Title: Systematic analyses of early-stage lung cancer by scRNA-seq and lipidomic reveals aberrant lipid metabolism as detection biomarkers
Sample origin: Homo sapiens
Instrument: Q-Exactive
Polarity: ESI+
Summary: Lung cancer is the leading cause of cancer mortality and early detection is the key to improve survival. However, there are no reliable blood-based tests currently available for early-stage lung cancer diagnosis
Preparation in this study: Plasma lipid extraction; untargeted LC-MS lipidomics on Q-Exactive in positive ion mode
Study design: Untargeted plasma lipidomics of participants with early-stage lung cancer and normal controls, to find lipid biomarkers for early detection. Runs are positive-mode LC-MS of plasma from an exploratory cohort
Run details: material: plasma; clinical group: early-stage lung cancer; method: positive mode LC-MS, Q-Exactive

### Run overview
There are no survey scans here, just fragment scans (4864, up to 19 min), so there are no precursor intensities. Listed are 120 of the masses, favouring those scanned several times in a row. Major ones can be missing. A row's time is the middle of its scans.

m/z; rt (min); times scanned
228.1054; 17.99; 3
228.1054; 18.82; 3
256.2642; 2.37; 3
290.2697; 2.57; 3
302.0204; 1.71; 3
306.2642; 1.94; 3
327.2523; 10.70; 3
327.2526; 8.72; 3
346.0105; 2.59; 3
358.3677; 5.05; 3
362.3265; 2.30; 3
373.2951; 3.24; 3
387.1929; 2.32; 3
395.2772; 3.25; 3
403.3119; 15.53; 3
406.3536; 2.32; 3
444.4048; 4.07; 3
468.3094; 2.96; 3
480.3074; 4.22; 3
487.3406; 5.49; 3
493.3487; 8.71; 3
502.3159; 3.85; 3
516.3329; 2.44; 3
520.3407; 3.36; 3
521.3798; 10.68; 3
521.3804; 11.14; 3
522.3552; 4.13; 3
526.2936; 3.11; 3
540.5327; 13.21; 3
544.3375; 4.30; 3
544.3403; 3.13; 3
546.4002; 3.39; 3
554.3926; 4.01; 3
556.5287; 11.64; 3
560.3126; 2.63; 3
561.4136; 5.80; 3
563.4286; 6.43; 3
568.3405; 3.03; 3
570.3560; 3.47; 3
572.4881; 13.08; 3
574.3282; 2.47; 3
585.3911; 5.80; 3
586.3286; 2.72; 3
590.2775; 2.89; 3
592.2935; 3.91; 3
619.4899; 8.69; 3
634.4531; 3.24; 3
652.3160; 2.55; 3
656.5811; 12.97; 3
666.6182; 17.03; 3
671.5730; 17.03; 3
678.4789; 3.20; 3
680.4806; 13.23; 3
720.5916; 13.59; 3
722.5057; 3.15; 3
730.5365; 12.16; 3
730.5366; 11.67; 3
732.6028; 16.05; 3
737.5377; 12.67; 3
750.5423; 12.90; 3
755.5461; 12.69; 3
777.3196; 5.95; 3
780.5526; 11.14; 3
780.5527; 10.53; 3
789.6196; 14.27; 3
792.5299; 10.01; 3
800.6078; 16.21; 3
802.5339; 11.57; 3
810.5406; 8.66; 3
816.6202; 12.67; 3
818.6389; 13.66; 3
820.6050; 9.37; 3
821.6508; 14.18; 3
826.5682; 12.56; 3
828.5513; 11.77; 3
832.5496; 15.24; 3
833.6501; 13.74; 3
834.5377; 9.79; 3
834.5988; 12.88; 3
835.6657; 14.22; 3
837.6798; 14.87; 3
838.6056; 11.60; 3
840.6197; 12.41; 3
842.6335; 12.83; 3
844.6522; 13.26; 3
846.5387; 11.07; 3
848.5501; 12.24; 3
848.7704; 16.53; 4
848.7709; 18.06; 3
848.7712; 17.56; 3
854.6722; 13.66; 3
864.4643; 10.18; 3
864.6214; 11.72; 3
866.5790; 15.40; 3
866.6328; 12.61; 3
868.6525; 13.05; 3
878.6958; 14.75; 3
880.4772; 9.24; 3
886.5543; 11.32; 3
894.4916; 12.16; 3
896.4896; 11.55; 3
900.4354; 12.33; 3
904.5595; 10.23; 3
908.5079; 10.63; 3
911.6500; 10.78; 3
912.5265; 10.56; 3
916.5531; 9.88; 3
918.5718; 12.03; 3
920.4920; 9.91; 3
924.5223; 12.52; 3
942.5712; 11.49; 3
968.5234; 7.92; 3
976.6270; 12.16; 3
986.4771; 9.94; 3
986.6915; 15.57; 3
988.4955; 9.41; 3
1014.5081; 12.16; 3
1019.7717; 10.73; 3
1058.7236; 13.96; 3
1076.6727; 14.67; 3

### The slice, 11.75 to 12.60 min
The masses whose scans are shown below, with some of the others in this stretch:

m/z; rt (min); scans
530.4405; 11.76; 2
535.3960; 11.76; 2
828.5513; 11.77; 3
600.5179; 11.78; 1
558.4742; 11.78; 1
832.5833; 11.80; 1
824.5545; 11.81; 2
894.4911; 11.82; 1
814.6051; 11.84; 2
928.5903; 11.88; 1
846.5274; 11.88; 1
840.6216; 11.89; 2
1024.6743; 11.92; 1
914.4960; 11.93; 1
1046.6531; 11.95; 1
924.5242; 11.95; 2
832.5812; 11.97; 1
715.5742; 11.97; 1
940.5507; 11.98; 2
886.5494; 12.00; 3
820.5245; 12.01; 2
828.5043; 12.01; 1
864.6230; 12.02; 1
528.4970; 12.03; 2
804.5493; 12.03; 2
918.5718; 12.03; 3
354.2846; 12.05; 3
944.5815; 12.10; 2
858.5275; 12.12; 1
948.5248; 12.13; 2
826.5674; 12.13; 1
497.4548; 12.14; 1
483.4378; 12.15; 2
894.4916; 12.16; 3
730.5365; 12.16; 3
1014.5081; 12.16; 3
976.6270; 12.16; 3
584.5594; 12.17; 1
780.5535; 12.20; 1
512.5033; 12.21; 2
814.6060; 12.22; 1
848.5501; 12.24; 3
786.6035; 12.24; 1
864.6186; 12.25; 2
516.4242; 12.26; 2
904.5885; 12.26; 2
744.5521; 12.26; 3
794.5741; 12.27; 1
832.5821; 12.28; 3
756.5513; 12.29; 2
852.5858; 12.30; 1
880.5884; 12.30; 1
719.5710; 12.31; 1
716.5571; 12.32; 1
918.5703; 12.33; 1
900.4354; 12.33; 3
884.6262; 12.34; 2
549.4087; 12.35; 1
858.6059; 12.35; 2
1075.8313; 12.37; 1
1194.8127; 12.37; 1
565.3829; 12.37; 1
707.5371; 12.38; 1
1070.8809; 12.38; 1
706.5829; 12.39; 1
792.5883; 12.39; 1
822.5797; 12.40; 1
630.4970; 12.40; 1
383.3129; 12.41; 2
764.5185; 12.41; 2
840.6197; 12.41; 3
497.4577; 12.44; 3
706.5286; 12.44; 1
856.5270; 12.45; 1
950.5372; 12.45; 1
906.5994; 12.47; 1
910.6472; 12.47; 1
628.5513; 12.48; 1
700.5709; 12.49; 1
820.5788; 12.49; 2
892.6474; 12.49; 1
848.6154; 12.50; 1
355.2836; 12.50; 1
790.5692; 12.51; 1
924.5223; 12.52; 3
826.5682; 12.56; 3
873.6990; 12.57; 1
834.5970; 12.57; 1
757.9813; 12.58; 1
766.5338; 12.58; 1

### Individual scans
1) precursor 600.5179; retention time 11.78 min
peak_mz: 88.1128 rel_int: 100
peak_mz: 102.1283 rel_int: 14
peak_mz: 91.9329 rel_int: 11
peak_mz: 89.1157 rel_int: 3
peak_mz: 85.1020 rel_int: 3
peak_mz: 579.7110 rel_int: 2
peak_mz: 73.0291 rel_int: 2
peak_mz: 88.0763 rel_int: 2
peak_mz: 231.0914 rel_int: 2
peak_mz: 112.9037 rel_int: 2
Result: Fragments with one fitting formula: 102.1283 C6H16N+, 88.1128 C5H14N+. Tentative formulas, best first: C35H70NO6+, score 0.65.

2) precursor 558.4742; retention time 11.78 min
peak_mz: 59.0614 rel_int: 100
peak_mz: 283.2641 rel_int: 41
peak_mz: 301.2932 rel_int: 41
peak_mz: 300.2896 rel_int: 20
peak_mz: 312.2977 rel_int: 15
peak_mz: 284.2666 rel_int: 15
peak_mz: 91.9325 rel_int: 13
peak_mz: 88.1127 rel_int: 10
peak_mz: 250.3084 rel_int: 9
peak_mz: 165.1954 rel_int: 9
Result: Fragments with one fitting formula: 88.1127 C5H14N+, 59.0614 C2H7N2+.

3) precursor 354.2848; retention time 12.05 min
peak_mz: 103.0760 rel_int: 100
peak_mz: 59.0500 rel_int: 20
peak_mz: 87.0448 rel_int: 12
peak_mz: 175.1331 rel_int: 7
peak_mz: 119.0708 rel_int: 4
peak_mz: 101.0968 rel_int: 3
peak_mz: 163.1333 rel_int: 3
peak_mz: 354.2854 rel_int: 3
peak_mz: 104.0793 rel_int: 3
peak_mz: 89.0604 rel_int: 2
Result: Ion C17H40NO6+, likely [M+NH4]+ of C17H36O6; structure open. Class: Organooxygen compounds.
Structure candidates for C17H36O6 [M+NH4]+, most likely first: CCCCOCCOCCOCOCCOCCOCCCC 0.42; not listed 0.58
Assigned peaks: m/z 354.2854 C17H40NO6+ (precursor); m/z 175.1331 C9H19O3+; m/z 103.0760 C5H11O2+; m/z 87.0448 C4H7O2+; m/z 59.0500 C3H7O+

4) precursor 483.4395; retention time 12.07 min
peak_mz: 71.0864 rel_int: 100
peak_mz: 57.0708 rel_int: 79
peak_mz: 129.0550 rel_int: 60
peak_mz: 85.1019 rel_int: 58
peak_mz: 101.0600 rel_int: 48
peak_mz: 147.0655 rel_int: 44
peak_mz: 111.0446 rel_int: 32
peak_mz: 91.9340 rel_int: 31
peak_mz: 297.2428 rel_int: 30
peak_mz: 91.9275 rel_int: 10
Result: Ion C30H59O4+, likely [M+H]+ of C30H58O4; structure open.
Structure candidates for C30H58O4 [M+H]+, most likely first: bis(10-methylundecyl) hexanedioate, CC(C)CCCCCCCCCOC(=O)CCCCC(=O)OCCCCCCCCCC(C)C 0.24; didodecyl hexanedioate, CCCCCCCCCCCCOC(=O)CCCCC(=O)OCCCCCCCCCCCC 0.09; bis(2-ethyldecyl) hexanedioate, CCCCCCCCC(CC)COC(=O)CCCCC(=O)OCC(CC)CCCCCCCC 0.05; bis(2-butyloctyl) hexanedioate, CCCCCCC(CCCC)COC(=O)CCCCC(=O)OCC(CCCC)CCCCCC 0.04; not listed 0.58
Assigned peaks: m/z 297.2428 C18H33O3+ loss of C12H26O; m/z 147.0655 C6H11O4+; m/z 129.0550 C6H9O3+; m/z 111.0446 C6H7O2+; m/z 101.0600 C5H9O2+; m/z 85.1019 C6H13+; m/z 71.0864 C5H11+; m/z 57.0708 C4H9+

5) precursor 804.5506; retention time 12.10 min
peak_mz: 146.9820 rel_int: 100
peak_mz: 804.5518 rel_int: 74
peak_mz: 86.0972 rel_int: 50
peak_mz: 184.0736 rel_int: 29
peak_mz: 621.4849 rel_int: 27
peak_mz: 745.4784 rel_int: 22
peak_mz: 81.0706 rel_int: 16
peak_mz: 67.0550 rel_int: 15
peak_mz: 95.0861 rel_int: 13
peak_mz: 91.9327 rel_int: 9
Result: Ion formula C44H80NNaO8P+; adduct and structure open. Class: Glycerophospholipids.
Assigned peaks: m/z 804.5518 C44H80NNaO8P+ (precursor); m/z 745.4784 C41H71NaO8P+ loss of C3H9N; m/z 146.9820 C2H5NaO4P+; m/z 95.0861 C7H11+; m/z 86.0972 C5H12N+; m/z 81.0706 C6H9+; m/z 67.0550 C5H7+

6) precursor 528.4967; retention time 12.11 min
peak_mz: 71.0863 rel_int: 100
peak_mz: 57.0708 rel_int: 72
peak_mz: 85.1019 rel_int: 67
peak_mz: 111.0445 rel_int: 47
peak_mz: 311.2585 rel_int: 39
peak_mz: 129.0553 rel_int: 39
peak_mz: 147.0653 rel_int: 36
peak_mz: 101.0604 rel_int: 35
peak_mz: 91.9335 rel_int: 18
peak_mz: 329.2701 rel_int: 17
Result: Ion C32H66NO4+, likely [M+NH4]+ of C32H62O4; structure open.
Structure candidates for C32H62O4 [M+NH4]+, most likely first: bis(11-methyldodecyl) hexanedioate, CC(C)CCCCCCCCCCOC(=O)CCCCC(=O)OCCCCCCCCCCC(C)C 0.23; ditridecyl hexanedioate, CCCCCCCCCCCCCOC(=O)CCCCC(=O)OCCCCCCCCCCCCC 0.06; bis(3-butylnonyl) hexanedioate, CCCCCCC(CCCC)CCOC(=O)CCCCC(=O)OCCC(CCCC)CCCCCC 0.05; not listed 0.66
Assigned peaks: m/z 329.2701 C19H37O4+ loss of C13H29N; m/z 147.0653 C6H11O4+; m/z 129.0553 C6H9O3+; m/z 111.0445 C6H7O2+; m/z 101.0604 C5H9O2+; m/z 85.1019 C6H13+; m/z 71.0863 C5H11+; m/z 57.0708 C4H9+

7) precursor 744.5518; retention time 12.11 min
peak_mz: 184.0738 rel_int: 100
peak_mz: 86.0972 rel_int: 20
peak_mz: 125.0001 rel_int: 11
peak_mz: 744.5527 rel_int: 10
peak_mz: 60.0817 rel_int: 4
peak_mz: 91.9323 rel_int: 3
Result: Ion formula C41H79NO8P+; adduct and structure open.
Assigned peaks: m/z 744.5527 C41H79NO8P+ (precursor); m/z 184.0738 C5H15NO4P+; m/z 125.0001 C2H6O4P+; m/z 86.0972 C5H12N+

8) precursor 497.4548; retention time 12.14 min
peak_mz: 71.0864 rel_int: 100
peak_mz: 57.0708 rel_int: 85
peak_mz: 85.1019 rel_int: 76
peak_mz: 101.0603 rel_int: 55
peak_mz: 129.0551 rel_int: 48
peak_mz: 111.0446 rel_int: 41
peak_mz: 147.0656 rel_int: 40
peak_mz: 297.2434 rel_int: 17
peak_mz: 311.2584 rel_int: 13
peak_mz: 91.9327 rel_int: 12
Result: Ion formula C31H61O4+; adduct and structure open.
Assigned peaks: m/z 311.2584 C19H35O3+ loss of C12H26O; m/z 297.2434 C18H33O3+; m/z 147.0656 C6H11O4+; m/z 129.0551 C6H9O3+; m/z 111.0446 C6H7O2+; m/z 101.0603 C5H9O2+; m/z 85.1019 C6H13+; m/z 71.0864 C5H11+; m/z 57.0708 C4H9+

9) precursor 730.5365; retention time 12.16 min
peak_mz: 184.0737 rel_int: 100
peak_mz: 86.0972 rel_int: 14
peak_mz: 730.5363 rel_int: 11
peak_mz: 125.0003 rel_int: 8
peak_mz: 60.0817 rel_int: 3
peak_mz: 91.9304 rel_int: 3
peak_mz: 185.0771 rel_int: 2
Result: Lipid: PC 32:2 (C40H76NO8P, [M+H]+). Only the total of carbons and double bonds is known.
Assigned peaks: m/z 730.5363 C40H77NO8P+ (precursor); m/z 184.0737 C5H15NO4P+; m/z 125.0003 C2H6O4P+; m/z 86.0972 C5H12N+

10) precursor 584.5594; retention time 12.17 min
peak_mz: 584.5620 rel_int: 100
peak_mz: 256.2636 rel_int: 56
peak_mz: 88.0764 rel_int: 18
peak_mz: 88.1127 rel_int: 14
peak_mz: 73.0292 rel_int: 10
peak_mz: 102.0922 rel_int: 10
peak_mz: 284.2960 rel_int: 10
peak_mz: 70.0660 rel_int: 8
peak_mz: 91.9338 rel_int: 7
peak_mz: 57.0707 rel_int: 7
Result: Tentative composition C36H74NO4+.
Assigned peaks: m/z 584.5620 C36H74NO4+ (precursor); m/z 284.2960 C18H38NO+; m/z 256.2636 C16H34NO+; m/z 73.0292 C3H5O2+; m/z 57.0707 C4H9+

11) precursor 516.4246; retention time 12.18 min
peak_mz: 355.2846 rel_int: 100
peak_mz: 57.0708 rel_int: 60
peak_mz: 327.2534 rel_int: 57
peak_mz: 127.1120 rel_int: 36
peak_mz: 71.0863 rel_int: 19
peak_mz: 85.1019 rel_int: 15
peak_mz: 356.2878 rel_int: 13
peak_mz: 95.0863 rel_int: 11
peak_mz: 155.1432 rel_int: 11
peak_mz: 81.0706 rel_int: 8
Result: Ion C29H58NO6+, likely [M+NH4]+ of C29H54O6; structure open.
Assigned peaks: m/z 355.2846 C21H39O4+ loss of C8H19NO2; m/z 327.2534 C19H35O4+ loss of C10H23NO2; m/z 155.1432 C10H19O+; m/z 127.1120 C8H15O+; m/z 95.0863 C7H11+; m/z 85.1019 C6H13+; m/z 81.0706 C6H9+; m/z 71.0863 C5H11+; m/z 57.0708 C4H9+

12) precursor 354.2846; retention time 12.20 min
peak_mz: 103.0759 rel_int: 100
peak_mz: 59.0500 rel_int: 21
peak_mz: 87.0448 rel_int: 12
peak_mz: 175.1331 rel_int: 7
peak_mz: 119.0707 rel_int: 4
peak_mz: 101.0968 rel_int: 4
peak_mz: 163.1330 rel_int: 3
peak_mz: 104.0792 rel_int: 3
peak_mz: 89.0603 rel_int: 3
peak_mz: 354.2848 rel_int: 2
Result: Ion C17H40NO6+, likely [M+NH4]+ of C17H36O6; structure open.
Structure candidates for C17H36O6 [M+NH4]+, most likely first: CCCCOCCOCCOCOCCOCCOCCCC 0.42; not listed 0.58
Assigned peaks: m/z 354.2848 C17H40NO6+ (precursor); m/z 175.1331 C9H19O3+; m/z 103.0759 C5H11O2+; m/z 87.0448 C4H7O2+; m/z 59.0500 C3H7O+

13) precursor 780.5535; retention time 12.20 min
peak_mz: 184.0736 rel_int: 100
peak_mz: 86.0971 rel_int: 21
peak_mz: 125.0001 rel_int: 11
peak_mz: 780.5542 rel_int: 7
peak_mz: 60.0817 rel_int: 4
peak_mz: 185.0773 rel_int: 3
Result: phosphatidylcholine; PC 36:5; C44H78NO8P; [M+H]+.
Assigned peaks: m/z 780.5542 C44H79NO8P+ (precursor); m/z 184.0736 C5H15NO4P+; m/z 125.0001 C2H6O4P+; m/z 86.0971 C5H12N+

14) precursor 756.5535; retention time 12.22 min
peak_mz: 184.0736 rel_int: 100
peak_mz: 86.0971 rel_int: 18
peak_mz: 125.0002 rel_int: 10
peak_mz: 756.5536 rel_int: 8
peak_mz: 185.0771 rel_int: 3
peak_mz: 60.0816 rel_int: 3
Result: [M+H]+ of PC 34:3, C42H78NO8P (rule-based lipid annotation).
Assigned peaks: m/z 756.5536 C42H79NO8P+ (precursor); m/z 184.0736 C5H15NO4P+; m/z 125.0002 C2H6O4P+; m/z 86.0971 C5H12N+

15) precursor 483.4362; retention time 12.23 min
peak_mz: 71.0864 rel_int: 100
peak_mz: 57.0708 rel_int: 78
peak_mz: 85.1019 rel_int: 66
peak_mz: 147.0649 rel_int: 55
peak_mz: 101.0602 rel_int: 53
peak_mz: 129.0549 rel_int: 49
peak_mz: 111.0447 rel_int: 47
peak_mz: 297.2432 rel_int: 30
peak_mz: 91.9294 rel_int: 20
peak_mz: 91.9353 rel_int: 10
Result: Ion C30H59O4+, likely [M+H]+ of C30H58O4; structure open.
Structure candidates for C30H58O4 [M+H]+, most likely first: bis(10-methylundecyl) hexanedioate, CC(C)CCCCCCCCCOC(=O)CCCCC(=O)OCCCCCCCCCC(C)C 0.24; didodecyl hexanedioate, CCCCCCCCCCCCOC(=O)CCCCC(=O)OCCCCCCCCCCCC 0.09; bis(2-ethyldecyl) hexanedioate, CCCCCCCCC(CC)COC(=O)CCCCC(=O)OCC(CC)CCCCCCCC 0.05; bis(2-butyloctyl) hexanedioate, CCCCCCC(CCCC)COC(=O)CCCCC(=O)OCC(CCCC)CCCCCC 0.04; not listed 0.58
Assigned peaks: m/z 297.2432 C18H33O3+ loss of C12H26O; m/z 147.0649 C6H11O4+; m/z 129.0549 C6H9O3+; m/z 111.0447 C6H7O2+; m/z 101.0602 C5H9O2+; m/z 85.1019 C6H13+; m/z 71.0864 C5H11+; m/z 57.0708 C4H9+

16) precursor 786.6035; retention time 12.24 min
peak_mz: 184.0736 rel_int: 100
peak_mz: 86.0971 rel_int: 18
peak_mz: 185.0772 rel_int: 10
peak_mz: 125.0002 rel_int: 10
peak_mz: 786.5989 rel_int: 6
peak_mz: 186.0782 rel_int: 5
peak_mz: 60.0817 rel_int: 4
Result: PC 36:2, C44H84NO8P, [M+H]+; phosphatidylcholine by its class-specific fragments. Sum composition; the individual chains are not resolved.
Assigned peaks: m/z 786.5989 C44H85NO8P+ (precursor); m/z 184.0736 C5H15NO4P+; m/z 125.0002 C2H6O4P+; m/z 86.0971 C5H12N+

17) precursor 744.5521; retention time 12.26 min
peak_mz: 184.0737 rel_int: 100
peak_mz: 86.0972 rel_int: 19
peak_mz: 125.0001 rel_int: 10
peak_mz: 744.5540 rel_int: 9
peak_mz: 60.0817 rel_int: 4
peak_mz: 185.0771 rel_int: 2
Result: Ion formula C41H79NO8P+; adduct and structure open.
Assigned peaks: m/z 744.5540 C41H79NO8P+ (precursor); m/z 184.0737 C5H15NO4P+; m/z 125.0001 C2H6O4P+; m/z 86.0972 C5H12N+

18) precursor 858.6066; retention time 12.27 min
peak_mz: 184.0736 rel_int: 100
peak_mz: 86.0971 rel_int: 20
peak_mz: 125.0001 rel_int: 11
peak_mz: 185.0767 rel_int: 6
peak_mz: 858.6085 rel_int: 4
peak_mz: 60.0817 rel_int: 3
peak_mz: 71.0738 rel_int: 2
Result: Ion C50H85NO8P+, likely [M+H]+ of C50H84NO8P; structure open.
Assigned peaks: m/z 858.6085 C50H85NO8P+ (precursor); m/z 184.0736 C5H15NO4P+; m/z 125.0001 C2H6O4P+; m/z 86.0971 C5H12N+

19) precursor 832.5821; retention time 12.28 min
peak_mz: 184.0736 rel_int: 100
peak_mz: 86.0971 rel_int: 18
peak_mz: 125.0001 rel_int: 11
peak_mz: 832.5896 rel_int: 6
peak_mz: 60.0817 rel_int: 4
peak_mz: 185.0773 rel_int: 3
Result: Lipid: PC 40:7 (C48H82NO8P, [M+H]+).
Assigned peaks: m/z 832.5896 C48H83NO8P+ (precursor); m/z 184.0736 C5H15NO4P+; m/z 125.0001 C2H6O4P+; m/z 86.0971 C5H12N+

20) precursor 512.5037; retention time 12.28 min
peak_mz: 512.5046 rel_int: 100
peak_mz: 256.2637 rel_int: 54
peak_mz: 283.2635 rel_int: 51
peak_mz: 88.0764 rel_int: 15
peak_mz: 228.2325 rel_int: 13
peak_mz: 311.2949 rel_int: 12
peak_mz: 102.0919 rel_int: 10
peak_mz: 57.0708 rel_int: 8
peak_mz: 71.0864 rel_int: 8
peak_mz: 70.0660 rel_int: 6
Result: Ion formula C32H66NO3+; adduct and structure open.
Assigned peaks: m/z 512.5046 C32H66NO3+ (precursor); m/z 311.2949 C20H39O2+; m/z 283.2635 C18H35O2+; m/z 256.2637 C16H34NO+; m/z 228.2325 C14H30NO+; m/z 102.0919 C5H12NO+; m/z 88.0764 C4H10NO+; m/z 71.0864 C5H11+; m/z 70.0660 C4H8N+; m/z 57.0708 C4H9+

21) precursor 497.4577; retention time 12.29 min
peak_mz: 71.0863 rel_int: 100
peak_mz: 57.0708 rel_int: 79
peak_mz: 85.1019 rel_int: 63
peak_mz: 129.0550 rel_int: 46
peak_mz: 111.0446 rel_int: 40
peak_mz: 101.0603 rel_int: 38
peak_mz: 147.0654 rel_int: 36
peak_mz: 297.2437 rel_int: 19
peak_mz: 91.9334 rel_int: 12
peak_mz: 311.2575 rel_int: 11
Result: Ion formula C31H61O4+; adduct and structure open.
Assigned peaks: m/z 311.2575 C19H35O3+ loss of C12H26O; m/z 297.2437 C18H33O3+; m/z 147.0654 C6H11O4+; m/z 129.0550 C6H9O3+; m/z 111.0446 C6H7O2+; m/z 101.0603 C5H9O2+; m/z 85.1019 C6H13+; m/z 71.0863 C5H11+; m/z 57.0708 C4H9+

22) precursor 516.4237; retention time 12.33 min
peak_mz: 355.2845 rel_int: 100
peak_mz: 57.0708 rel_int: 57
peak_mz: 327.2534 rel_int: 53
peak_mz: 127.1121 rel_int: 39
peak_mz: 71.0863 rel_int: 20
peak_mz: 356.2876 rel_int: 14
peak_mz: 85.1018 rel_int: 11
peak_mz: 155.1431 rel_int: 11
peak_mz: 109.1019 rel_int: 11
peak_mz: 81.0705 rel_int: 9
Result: Ion C29H58NO6+, likely [M+NH4]+ of C29H54O6; structure open.
Assigned peaks: m/z 355.2845 C21H39O4+ loss of C8H19NO2; m/z 327.2534 C19H35O4+ loss of C10H23NO2; m/z 155.1431 C10H19O+; m/z 127.1121 C8H15O+; m/z 109.1019 C8H13+; m/z 85.1018 C6H13+; m/z 81.0705 C6H9+; m/z 71.0863 C5H11+; m/z 57.0708 C4H9+

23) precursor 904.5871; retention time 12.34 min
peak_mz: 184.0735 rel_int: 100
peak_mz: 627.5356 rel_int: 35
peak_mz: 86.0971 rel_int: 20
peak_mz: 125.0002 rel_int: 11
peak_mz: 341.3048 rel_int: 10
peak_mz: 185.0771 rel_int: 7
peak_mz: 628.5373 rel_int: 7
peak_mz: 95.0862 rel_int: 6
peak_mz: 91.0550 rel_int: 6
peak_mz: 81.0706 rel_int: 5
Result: Tentative composition C47H87NO13P+.
Assigned peaks: m/z 627.5356 C41H71O4+; m/z 341.3048 C21H41O3+; m/z 184.0735 C5H15NO4P+; m/z 125.0002 C2H6O4P+; m/z 95.0862 C7H11+; m/z 91.0550 C7H7+; m/z 86.0971 C5H12N+; m/z 81.0706 C6H9+

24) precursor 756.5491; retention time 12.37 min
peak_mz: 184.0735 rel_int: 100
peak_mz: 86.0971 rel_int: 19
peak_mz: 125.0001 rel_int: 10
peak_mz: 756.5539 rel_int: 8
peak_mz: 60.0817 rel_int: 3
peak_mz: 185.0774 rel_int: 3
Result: Lipid PC 34:3 (C42H78NO8P, [M+H]+); chains and positions are not fixed.
Assigned peaks: m/z 756.5539 C42H79NO8P+ (precursor); m/z 184.0735 C5H15NO4P+; m/z 125.0001 C2H6O4P+; m/z 86.0971 C5H12N+

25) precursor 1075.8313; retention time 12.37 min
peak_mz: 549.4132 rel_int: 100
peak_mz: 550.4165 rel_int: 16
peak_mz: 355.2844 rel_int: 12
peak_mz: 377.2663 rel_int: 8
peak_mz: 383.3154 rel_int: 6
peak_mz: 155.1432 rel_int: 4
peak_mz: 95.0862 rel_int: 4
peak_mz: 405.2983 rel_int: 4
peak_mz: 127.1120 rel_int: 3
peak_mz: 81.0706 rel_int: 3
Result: Ion formula C62H116NaO12+; adduct and structure open. Much of the strong signal is not assigned to this ion.

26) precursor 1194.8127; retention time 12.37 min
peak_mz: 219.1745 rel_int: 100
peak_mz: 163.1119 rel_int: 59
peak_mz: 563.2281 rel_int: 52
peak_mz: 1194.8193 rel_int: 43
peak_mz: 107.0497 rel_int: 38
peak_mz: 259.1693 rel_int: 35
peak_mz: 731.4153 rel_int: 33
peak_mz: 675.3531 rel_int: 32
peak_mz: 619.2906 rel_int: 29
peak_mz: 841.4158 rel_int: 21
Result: [M+NH4]+ of C73H108O12, probably Antioxidant 1010, CC(C)(C)c1cc(CCC(=O)OCC(COC(=O)CCc2cc(C(C)(C)C)c(O)c(C(C)(C)C)c2)(COC(=O)CCc2cc(C(C)(C)C)c(O)c(C(C)(C)C)c2)COC(=O)CCc2cc(C(C)(C)C)c(O)c(C(C)(C)C)c2)cc(C(C)(C)C)c1O.
Structure candidates for C73H108O12 [M+NH4]+, most likely first: Antioxidant 1010, CC(C)(C)c1cc(CCC(=O)OCC(COC(=O)CCc2cc(C(C)(C)C)c(O)c(C(C)(C)C)c2)(COC(=O)CCc2cc(C(C)(C)C)c(O)c(C(C)(C)C)c2)COC(=O)CCc2cc(C(C)(C)C)c(O)c(C(C)(C)C)c2)cc(C(C)(C)C)c1O 0.83; not listed 0.17
Assigned peaks: m/z 1194.8193 C73H112NO12+ (precursor); m/z 841.4158 C49H61O12+; m/z 731.4153 C44H59O9+; m/z 675.3531 C40H51O9+; m/z 259.1693 C17H23O2+; m/z 219.1745 C15H23O+ (piece *Cc1cc(C(C)(C)C)c(O)c(C(C)(C)C)c1); m/z 163.1119 C11H15O+; m/z 107.0497 C7H7O+ hydroxybenzyl

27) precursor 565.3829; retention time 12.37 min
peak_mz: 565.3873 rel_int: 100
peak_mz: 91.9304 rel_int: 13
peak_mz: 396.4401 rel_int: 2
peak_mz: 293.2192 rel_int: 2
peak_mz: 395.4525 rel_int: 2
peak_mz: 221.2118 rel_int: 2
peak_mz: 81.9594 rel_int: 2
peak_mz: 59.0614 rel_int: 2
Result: Tentative composition C31H58KO6+. Another ion of the same compound would help confirm this.

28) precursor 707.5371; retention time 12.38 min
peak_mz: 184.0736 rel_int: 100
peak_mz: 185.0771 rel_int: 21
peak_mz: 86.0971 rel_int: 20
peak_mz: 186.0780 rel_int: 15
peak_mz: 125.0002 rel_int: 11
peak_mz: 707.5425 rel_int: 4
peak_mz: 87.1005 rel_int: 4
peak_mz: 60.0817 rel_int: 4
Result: Fragments with one fitting formula: 86.0971 C5H12N+. Tentative formulas, best first: C37H76N2O8P+, score 0.15.

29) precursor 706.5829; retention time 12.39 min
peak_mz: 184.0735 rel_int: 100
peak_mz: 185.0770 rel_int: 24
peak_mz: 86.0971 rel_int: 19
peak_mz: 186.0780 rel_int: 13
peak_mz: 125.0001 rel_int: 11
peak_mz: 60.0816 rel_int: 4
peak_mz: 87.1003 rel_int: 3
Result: Fragments with one fitting formula: 86.0971 C5H12N+. Tentative formulas, best first: C38H81N3O6P+, score 0.16.

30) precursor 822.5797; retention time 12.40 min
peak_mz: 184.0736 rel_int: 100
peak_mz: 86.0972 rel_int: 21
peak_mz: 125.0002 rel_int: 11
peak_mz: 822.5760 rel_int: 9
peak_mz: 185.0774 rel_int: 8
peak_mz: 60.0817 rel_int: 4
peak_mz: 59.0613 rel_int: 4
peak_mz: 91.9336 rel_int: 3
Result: Tentative composition C47H83NO8P+.

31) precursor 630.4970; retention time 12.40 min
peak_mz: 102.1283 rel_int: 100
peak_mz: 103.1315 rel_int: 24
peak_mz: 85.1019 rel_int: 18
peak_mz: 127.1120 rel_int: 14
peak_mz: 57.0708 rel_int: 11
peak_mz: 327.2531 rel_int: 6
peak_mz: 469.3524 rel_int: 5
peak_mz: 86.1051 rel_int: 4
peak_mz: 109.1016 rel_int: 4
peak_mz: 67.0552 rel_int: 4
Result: Fragments with one fitting formula: 102.1283 C6H16N+, 85.1019 C6H13+, 57.0708 C4H9+. Tentative formulas, best first: C35H68NO8+, score 0.23.

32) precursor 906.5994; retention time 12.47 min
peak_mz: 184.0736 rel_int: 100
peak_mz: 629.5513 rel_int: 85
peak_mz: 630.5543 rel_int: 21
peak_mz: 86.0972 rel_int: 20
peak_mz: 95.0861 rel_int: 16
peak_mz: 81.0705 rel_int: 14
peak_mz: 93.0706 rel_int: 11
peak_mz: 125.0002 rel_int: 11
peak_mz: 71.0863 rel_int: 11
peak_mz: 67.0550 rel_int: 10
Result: Tentative composition C47H89NO13P+.
Assigned peaks: m/z 629.5513 C41H73O4+; m/z 184.0736 C5H15NO4P+; m/z 125.0002 C2H6O4P+; m/z 95.0861 C7H11+; m/z 93.0706 C7H9+; m/z 81.0705 C6H9+; m/z 71.0863 C5H11+; m/z 67.0550 C5H7+

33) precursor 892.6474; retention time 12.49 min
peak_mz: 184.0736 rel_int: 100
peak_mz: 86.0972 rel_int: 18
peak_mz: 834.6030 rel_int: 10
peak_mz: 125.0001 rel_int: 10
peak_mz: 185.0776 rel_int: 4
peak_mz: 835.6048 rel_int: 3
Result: Tentative composition C51H91NO9P+.
Assigned peaks: m/z 834.6030 C48H85NO8P+ loss of C3H6O; m/z 184.0736 C5H15NO4P+; m/z 125.0001 C2H6O4P+; m/z 86.0972 C5H12N+

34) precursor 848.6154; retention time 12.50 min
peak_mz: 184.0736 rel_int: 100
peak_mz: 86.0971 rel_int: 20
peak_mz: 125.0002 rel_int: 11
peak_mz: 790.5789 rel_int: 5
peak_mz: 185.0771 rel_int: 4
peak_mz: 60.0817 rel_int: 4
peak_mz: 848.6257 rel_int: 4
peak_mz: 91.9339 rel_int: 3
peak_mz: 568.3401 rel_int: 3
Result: Ion formula C49H87NO8P+; adduct and structure open.
Assigned peaks: m/z 848.6257 C49H87NO8P+ (precursor); m/z 790.5789 C46H81NO7P+ loss of C3H6O; m/z 184.0736 C5H15NO4P+; m/z 125.0002 C2H6O4P+; m/z 86.0971 C5H12N+

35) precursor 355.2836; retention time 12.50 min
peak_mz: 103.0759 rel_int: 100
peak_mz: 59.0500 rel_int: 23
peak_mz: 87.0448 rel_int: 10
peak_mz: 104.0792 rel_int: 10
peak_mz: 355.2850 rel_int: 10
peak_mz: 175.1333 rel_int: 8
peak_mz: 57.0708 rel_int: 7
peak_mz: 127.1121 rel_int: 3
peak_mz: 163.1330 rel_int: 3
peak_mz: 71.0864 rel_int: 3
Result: Tentative composition C21H39O4+. A better scan would help confirm this.
Assigned peaks: m/z 355.2850 C21H39O4+ (precursor); m/z 175.1333 C9H19O3+ loss of C12H20O; m/z 103.0759 C5H11O2+; m/z 87.0448 C4H7O2+; m/z 59.0500 C3H7O+; m/z 57.0708 C4H9+

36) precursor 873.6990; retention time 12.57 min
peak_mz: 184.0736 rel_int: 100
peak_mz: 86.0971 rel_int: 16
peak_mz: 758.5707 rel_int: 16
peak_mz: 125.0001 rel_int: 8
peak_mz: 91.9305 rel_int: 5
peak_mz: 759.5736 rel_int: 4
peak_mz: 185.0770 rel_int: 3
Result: Tentative composition C49H98N2O8P+.
Assigned peaks: m/z 758.5707 C42H81NO8P+ loss of C7H17N; m/z 184.0736 C5H15NO4P+; m/z 125.0001 C2H6O4P+; m/z 86.0971 C5H12N+

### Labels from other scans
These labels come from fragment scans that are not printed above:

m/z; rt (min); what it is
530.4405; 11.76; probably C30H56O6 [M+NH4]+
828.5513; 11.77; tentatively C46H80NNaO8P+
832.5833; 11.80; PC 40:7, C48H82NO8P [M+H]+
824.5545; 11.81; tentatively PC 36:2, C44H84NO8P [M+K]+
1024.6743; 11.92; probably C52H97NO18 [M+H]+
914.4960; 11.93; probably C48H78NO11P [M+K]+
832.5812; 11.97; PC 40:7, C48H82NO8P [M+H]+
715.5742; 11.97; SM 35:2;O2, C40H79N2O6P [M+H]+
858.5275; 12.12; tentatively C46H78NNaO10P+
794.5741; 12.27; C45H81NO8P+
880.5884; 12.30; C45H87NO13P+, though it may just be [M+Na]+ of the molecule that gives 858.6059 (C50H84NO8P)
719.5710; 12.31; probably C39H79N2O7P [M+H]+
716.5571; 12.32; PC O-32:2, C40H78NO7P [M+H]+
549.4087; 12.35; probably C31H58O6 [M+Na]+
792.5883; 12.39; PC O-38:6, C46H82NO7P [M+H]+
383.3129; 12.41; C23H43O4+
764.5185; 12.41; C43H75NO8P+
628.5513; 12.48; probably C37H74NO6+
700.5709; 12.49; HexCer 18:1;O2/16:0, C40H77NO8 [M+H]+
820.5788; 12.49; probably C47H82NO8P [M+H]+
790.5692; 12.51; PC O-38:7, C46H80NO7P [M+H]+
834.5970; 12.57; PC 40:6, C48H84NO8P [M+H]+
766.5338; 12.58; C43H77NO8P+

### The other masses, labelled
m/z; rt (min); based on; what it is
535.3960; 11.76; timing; probably [M+Na]+ of the molecule that gives 530.4405 (C30H56O6)
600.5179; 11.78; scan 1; no label
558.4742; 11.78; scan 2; no label
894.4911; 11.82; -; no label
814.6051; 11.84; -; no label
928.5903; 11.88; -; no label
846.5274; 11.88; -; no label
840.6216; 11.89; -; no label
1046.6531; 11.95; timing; probably [M+Na]+ of the molecule that gives 1024.6743 (C52H97NO18)
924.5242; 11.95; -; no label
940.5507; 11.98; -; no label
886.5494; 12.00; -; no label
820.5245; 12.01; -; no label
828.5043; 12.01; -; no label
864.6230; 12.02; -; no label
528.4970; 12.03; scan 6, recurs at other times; probably C32H62O4 [M+NH4]+ (perhaps background, or a peak's tail)
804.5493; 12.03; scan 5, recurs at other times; C44H80NNaO8P+ (perhaps background, or a peak's tail)
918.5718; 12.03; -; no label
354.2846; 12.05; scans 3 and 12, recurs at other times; probably C17H36O6 [M+NH4]+ (perhaps background, or a peak's tail)
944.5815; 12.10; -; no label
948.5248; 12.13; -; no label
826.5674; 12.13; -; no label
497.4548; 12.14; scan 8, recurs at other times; C31H61O4+ (perhaps background, or a peak's tail)
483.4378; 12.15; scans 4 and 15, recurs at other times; probably C30H58O4 [M+H]+ (perhaps background, or a peak's tail)
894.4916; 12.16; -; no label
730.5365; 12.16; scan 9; PC 32:2, C40H76NO8P [M+H]+
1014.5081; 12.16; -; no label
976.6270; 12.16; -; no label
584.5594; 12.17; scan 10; tentatively C36H74NO4+
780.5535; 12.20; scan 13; PC 36:5, C44H78NO8P [M+H]+
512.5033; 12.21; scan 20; C32H66NO3+
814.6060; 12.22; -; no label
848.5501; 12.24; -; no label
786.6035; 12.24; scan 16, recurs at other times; PC 36:2, C44H84NO8P [M+H]+ (perhaps background, or a peak's tail)
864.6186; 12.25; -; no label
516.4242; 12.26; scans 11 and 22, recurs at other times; probably C29H54O6 [M+NH4]+ (perhaps background, or a peak's tail)
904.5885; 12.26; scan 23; tentatively C47H87NO13P+
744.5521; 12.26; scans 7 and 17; C41H79NO8P+
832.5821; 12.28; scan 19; PC 40:7, C48H82NO8P [M+H]+
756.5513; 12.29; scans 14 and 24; PC 34:3, C42H78NO8P [M+H]+
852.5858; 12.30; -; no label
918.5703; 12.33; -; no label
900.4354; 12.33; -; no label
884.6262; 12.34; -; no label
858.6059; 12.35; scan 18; probably C50H84NO8P [M+H]+
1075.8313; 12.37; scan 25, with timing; probably [2M+Na]+ of the molecule that gives 549.4087 (C31H58O6)
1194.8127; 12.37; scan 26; likely Antioxidant 1010, C73H108O12 [M+NH4]+, usually a lab contaminant
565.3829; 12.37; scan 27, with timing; probably [M+K]+ of the molecule that gives 549.4087 (C31H58O6)
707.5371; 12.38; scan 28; no label
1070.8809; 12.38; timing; probably [2M+NH4]+ of the molecule that gives 549.4087 (C31H58O6)
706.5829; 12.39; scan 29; no label
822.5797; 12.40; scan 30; perhaps an isotope peak of C47H83NO8P+
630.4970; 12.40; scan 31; no label
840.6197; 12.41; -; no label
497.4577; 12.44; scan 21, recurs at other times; C31H61O4+ (perhaps background, or a peak's tail)
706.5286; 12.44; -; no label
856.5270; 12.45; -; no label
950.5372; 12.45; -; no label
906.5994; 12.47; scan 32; tentatively C47H89NO13P+
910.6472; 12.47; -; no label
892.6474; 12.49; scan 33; tentatively C51H91NO9P+
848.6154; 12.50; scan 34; C49H87NO8P+
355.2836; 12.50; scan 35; tentatively C21H39O4+
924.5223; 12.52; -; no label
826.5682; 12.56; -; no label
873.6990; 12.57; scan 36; tentatively C49H98N2O8P+
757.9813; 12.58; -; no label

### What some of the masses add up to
- At 11.76 min, 2 masses probably come from one molecule, C30H56O6: 530.4405 [M+NH4]+ and 535.3960 [M+Na]+.
- At 11.92 min, 2 masses probably come from one molecule, C52H97NO18: 1024.6743 [M+H]+ and 1046.6531 [M+Na]+.
- At 12.35 min, 4 masses probably come from one molecule, C31H58O6: 549.4087 [M+Na]+, 565.3829 [M+K]+, 1075.8313 [2M+Na]+ and 1070.8809 [2M+NH4]+.